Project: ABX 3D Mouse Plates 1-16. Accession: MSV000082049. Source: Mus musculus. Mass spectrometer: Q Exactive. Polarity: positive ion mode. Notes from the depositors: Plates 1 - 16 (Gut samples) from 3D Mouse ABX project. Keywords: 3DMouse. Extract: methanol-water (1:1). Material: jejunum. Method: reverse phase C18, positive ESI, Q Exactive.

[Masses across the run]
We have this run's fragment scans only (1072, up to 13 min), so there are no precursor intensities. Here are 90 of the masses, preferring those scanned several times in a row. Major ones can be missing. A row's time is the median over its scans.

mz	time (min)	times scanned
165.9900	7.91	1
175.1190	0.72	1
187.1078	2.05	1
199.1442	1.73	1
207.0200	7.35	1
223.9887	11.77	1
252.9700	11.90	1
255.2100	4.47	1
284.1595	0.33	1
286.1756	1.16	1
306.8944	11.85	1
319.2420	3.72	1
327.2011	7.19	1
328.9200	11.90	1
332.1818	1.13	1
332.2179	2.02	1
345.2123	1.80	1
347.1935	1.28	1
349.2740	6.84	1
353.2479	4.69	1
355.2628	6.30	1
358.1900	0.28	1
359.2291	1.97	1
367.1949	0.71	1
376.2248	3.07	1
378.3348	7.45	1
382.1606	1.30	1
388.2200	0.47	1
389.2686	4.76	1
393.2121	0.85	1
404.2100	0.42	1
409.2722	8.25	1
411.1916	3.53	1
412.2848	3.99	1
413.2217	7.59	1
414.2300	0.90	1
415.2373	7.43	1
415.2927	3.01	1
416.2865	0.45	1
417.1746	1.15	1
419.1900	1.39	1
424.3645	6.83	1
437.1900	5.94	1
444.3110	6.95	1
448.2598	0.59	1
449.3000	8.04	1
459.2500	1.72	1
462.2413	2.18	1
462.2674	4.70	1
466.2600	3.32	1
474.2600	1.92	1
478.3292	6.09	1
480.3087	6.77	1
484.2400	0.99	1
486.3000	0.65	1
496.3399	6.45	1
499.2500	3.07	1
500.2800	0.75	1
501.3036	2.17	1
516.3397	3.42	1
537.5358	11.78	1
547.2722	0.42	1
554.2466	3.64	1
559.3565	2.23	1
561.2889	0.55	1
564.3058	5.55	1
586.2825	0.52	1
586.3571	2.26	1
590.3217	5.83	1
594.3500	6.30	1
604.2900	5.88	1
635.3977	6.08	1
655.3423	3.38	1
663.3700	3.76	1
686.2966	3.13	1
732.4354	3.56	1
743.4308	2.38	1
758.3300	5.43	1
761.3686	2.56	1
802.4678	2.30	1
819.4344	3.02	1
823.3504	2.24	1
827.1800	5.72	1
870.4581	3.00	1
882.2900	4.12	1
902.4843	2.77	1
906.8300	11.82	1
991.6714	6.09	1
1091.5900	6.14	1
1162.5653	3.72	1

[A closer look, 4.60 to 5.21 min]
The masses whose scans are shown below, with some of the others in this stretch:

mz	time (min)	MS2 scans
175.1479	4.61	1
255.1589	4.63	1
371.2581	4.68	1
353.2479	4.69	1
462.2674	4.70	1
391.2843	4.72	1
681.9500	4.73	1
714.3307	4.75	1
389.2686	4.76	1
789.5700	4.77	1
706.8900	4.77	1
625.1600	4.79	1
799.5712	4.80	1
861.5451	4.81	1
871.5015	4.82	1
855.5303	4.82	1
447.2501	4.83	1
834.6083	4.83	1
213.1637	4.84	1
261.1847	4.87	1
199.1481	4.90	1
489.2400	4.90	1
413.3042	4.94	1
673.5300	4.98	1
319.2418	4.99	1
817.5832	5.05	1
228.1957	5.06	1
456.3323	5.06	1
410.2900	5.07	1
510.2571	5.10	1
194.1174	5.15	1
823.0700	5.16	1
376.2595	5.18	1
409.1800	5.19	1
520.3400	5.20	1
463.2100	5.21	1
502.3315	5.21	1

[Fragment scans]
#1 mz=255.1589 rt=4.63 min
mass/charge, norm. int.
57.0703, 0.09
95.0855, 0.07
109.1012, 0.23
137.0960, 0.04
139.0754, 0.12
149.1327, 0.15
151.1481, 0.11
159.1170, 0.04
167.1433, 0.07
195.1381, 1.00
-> Likely formula C14H22O4 ([M+H]+, ion C14H23O4+). Estimated probability 0.90.
Fragment ions: 57.0703: C4H9+; 95.0855: C7H11+; 109.1012: C8H13+; 137.0960: C9H13O+; 139.0754: C8H11O2+; 149.1327: C11H17+; 151.1481: C11H19+; 167.1433: C11H19O+; 195.1381: C12H19O2+

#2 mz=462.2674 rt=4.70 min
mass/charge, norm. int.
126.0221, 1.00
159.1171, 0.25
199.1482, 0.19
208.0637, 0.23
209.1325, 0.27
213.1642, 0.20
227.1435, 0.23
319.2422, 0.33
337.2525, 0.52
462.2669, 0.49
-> Tentative composition C26H40NO4S+. Estimated probability 0.64.
Fragment ions: 126.0221: C2H8NO3S+; 159.1171: C12H15+; 199.1482: C15H19+; 208.0637: C7H14NO4S+; 209.1325: C16H17+; 213.1642: C16H21+; 227.1435: C16H19O+; 319.2422: C24H31+; 337.2525: C24H33O+; 462.2669: C26H40NO4S+ precursor

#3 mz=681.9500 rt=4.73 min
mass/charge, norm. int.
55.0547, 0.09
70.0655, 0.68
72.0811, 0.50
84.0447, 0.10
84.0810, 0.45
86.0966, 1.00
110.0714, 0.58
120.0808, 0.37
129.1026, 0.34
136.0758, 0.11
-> Fragments with one fitting formula: 136.0758 C8H10NO+, 120.0808 C8H10N+, 110.0714 C5H8N3+, 86.0966 C5H12N+, 84.0810 C5H10N+, 84.0447 C4H6NO+, 72.0811 C4H10N+, 70.0655 C4H8N+, 55.0547 C4H7+. Commonly read as 120.0808 (phenylalanine immonium), 110.0714 (histidine immonium), 86.0966 (leucine or isoleucine immonium), though other structures fit. No confident formula. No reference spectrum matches.

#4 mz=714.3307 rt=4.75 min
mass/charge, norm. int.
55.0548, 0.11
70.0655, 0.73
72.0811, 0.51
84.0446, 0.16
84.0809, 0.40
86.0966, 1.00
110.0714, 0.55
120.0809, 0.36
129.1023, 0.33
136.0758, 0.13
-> Fragments with one fitting formula: 136.0758 C8H10NO+, 120.0809 C8H10N+, 110.0714 C5H8N3+, 86.0966 C5H12N+, 84.0809 C5H10N+, 84.0446 C4H6NO+, 72.0811 C4H10N+, 70.0655 C4H8N+, 55.0548 C4H7+. Commonly read as 120.0809 (phenylalanine immonium), 110.0714 (histidine immonium), 86.0966 (leucine or isoleucine immonium), though other structures fit. No confident formula. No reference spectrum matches.

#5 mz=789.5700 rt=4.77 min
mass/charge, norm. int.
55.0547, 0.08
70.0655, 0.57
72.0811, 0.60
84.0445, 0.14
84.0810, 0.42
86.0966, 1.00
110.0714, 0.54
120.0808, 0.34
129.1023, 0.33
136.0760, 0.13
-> Fragments with one fitting formula: 136.0760 C8H10NO+, 120.0808 C8H10N+, 110.0714 C5H8N3+, 86.0966 C5H12N+, 84.0810 C5H10N+, 84.0445 C4H6NO+, 72.0811 C4H10N+, 70.0655 C4H8N+, 55.0547 C4H7+. Commonly read as 120.0808 (phenylalanine immonium), 110.0714 (histidine immonium), 86.0966 (leucine or isoleucine immonium), though other structures fit. No confident formula. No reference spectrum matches.

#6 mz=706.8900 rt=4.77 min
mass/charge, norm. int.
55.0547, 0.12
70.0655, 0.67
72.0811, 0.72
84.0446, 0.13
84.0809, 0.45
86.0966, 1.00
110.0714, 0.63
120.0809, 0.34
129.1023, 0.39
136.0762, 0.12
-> Fragments with one fitting formula: 136.0762 C8H10NO+, 120.0809 C8H10N+, 110.0714 C5H8N3+, 86.0966 C5H12N+, 84.0809 C5H10N+, 84.0446 C4H6NO+, 72.0811 C4H10N+, 70.0655 C4H8N+, 55.0547 C4H7+. Commonly read as 120.0809 (phenylalanine immonium), 110.0714 (histidine immonium), 86.0966 (leucine or isoleucine immonium), though other structures fit. No confident formula. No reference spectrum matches.

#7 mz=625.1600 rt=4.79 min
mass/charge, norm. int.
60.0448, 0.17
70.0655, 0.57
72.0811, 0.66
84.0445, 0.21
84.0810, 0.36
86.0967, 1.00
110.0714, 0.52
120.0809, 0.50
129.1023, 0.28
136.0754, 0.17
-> Fragments with one fitting formula: 120.0809 C8H10N+, 110.0714 C5H8N3+, 86.0967 C5H12N+, 84.0810 C5H10N+, 84.0445 C4H6NO+, 72.0811 C4H10N+, 70.0655 C4H8N+, 60.0448 C2H6NO+. Commonly read as 120.0809 (phenylalanine immonium), 110.0714 (histidine immonium), 86.0967 (leucine or isoleucine immonium), though other structures fit. No confident formula. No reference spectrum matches.

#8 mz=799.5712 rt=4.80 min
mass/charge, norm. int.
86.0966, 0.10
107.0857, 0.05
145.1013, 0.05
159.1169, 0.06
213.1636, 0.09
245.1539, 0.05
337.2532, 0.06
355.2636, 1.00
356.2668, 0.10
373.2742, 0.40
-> Tentative composition C48H79O9+. This ion alone may not settle the call. Estimated probability 0.85.
Fragment ions: 107.0857: C8H11+; 145.1013: C11H13+; 159.1169: C12H15+; 213.1636: C16H21+; 245.1539: C16H21O2+; 337.2532: C24H33O+; 355.2636: C24H35O2+; 373.2742: C24H37O3+

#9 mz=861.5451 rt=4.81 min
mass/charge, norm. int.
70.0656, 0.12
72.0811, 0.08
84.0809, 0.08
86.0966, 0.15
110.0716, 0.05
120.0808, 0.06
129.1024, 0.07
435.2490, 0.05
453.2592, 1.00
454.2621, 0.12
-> Fragments with one fitting formula: 120.0808 C8H10N+, 86.0966 C5H12N+, 84.0809 C5H10N+, 72.0811 C4H10N+, 70.0656 C4H8N+. Commonly read as 86.0966 (leucine or isoleucine immonium), though other structures fit. No confident formula. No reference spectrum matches.

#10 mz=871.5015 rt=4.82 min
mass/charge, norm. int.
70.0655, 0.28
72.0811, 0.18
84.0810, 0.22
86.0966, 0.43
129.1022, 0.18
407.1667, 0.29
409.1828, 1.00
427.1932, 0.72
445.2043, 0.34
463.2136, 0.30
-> Fragments with one fitting formula: 86.0966 C5H12N+, 84.0810 C5H10N+, 72.0811 C4H10N+, 70.0655 C4H8N+. Commonly read as 86.0966 (leucine or isoleucine immonium), 84.0810 (lysine or pipecolate immonium), 70.0655 (proline immonium), though other structures fit. No confident formula. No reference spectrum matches.

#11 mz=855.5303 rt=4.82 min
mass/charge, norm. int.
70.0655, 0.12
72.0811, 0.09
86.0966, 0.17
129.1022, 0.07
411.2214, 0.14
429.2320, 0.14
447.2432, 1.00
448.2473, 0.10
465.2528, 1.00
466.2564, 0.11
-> Fragments with one fitting formula: 86.0966 C5H12N+, 72.0811 C4H10N+, 70.0655 C4H8N+. Commonly read as 86.0966 (leucine or isoleucine immonium), though other structures fit. No confident formula. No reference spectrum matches.

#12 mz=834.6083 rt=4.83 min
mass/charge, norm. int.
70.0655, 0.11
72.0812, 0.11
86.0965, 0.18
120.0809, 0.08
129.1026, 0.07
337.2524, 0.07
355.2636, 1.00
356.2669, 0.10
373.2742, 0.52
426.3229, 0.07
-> [2M+NH4]+ of C24H40O5; probably cholic acid, CC(CCC(=O)O)C1CCC2C3C(O)CC4CC(O)CCC4(C)C3CC(O)C12C or a near isomer. Estimated probability 0.85. Class: Steroids and steroid derivatives. This ion alone may not settle the call.
Fragment ions: 70.0655: C4H8N+; 72.0812: C4H10N+; 86.0965: C5H12N+; 120.0809: C8H10N+; 337.2524: C24H33O+; 355.2636: C24H35O2+; 373.2742: C24H37O3+; 426.3229: C24H44NO5+

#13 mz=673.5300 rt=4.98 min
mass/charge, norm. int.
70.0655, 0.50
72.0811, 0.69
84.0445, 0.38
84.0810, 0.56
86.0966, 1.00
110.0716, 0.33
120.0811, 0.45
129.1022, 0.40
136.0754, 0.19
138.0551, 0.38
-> Fragments with one fitting formula: 138.0551 C7H8NO2+, 120.0811 C8H10N+, 110.0716 C5H8N3+, 86.0966 C5H12N+, 84.0810 C5H10N+, 84.0445 C4H6NO+, 72.0811 C4H10N+, 70.0655 C4H8N+. Commonly read as 120.0811 (phenylalanine immonium), 110.0716 (histidine immonium), 86.0966 (leucine or isoleucine immonium), though other structures fit. Tentative formulas, best first: C44H69N2O3+ 0.24. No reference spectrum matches.

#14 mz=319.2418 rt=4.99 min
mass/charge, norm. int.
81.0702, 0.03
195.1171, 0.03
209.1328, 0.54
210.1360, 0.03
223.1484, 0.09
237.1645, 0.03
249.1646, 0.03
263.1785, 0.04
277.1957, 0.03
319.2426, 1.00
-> Tentative composition C24H31+. A better scan would help confirm this. Estimated probability 0.74.
Fragment ions: 81.0702: C6H9+; 195.1171: C15H15+; 209.1328: C16H17+; 223.1484: C17H19+; 237.1645: C18H21+; 249.1646: C19H21+; 263.1785: C20H23+; 277.1957: C21H25+; 319.2426: C24H31+ precursor

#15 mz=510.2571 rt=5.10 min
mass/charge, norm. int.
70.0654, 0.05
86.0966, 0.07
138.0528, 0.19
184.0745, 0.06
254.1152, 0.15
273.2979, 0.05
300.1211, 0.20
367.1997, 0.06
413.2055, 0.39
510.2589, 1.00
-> Likely formula C26H37N3O6 ([M+Na]+, ion C26H37N3NaO6+). Estimated probability 0.77.
Fragment ions: 70.0654: C4H8N+; 86.0966: C5H12N+; 138.0528: C5H9NNaO2+; 254.1152: C14H17NNaO2+; 300.1211: C15H19NNaO4+; 367.1997: C20H28N2NaO3+; 413.2055: C21H30N2NaO5+; 510.2589: C26H37N3NaO6+ precursor

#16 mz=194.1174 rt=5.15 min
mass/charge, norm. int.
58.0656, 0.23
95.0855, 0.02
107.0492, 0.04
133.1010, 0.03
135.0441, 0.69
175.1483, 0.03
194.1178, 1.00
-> [M]+ of C11H16NO2; best candidate, uncertain: (4-carboxyphenyl)methyl-trimethylazanium, C[N+](C)(C)Cc1ccc(C(=O)O)cc1. Estimated probability 0.57.
Possible structures for C11H16NO2 [M]+ (probability): (4-carboxyphenyl)methyl-trimethylazanium, C[N+](C)(C)Cc1ccc(C(=O)O)cc1, p=0.57; (3-carboxyphenyl)methyl-trimethylazanium, C[N+](C)(C)Cc1cccc(C(=O)O)c1, p=0.06; none of these, p=0.37
Fragment ions: 58.0656: C3H8N+; 107.0492: C7H7O+; 133.1010: C10H13+; 135.0441: C8H7O2+; 194.1178: C11H16NO2+ precursor

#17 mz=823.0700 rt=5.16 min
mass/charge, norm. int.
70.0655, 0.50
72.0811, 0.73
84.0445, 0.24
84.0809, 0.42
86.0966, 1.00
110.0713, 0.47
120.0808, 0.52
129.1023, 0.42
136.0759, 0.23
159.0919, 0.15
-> Fragments with one fitting formula: 159.0919 C10H11N2+, 136.0759 C8H10NO+, 120.0808 C8H10N+, 110.0713 C5H8N3+, 86.0966 C5H12N+, 84.0809 C5H10N+, 84.0445 C4H6NO+, 72.0811 C4H10N+, 70.0655 C4H8N+. Commonly read as 136.0759 (tyrosine immonium), 120.0808 (phenylalanine immonium), 110.0713 (histidine immonium), though other structures fit. No confident formula. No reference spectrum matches.

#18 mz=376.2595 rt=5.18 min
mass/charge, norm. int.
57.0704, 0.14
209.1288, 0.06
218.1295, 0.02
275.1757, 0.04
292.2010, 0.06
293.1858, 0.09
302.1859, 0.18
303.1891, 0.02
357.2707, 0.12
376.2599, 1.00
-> [M+H]+ of C21H33N3O3; best candidate, uncertain: CC(C)(C)C(=O)Nc1cc(NC(=O)C(C)(C)C)cc(NC(=O)C(C)(C)C)c1. Estimated probability 0.65.
Possible structures for C21H33N3O3 [M+H]+ (probability): CC(C)(C)C(=O)Nc1cc(NC(=O)C(C)(C)C)cc(NC(=O)C(C)(C)C)c1, p=0.65; none of these, p=0.35
Fragment ions: 57.0704: C4H9+; 209.1288: C11H17N2O2+; 218.1295: C12H16N3O+; 275.1757: C16H23N2O2+; 292.2010: C16H26N3O2+; 293.1858: C16H25N2O3+; 302.1859: C17H24N3O2+; 376.2599: C21H34N3O3+ precursor

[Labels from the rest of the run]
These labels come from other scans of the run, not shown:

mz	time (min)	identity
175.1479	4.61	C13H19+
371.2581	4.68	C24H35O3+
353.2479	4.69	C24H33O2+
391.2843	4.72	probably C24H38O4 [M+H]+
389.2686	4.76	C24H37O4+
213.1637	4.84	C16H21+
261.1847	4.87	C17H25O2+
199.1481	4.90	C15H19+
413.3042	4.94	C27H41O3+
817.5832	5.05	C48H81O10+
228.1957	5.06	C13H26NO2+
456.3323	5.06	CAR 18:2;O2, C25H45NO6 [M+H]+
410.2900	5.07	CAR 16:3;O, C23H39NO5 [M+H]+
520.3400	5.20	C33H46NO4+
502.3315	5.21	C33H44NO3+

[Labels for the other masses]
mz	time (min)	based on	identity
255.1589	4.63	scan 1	probably C14H22O4 [M+H]+
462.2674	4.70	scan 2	tentatively C26H40NO4S+
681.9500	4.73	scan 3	not assigned
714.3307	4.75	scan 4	not assigned
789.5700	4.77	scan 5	not assigned
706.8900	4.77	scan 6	not assigned
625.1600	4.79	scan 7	not assigned
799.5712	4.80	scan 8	tentatively C48H79O9+
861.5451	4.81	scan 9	not assigned
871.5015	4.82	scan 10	not assigned
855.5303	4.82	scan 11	not assigned
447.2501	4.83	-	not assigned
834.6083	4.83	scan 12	likely cholic acid or an isomer, C24H40O5 [2M+NH4]+
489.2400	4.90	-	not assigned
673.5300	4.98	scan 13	not assigned
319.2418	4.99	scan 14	tentatively C24H31+
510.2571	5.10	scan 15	probably C26H37N3O6 [M+Na]+
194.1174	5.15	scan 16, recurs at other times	tentatively (4-carboxyphenyl)methyl-trimethylazanium, C11H16NO2 [M]+, usually a lab contaminant (perhaps background, or a peak's tail)
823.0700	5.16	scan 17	not assigned
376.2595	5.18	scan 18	tentatively CC(C)(C)C(=O)Nc1cc(NC(=O)C(C)(C)C)cc(NC(=O)C(C)(C)C)c1, C21H33N3O3 [M+H]+, usually a lab contaminant
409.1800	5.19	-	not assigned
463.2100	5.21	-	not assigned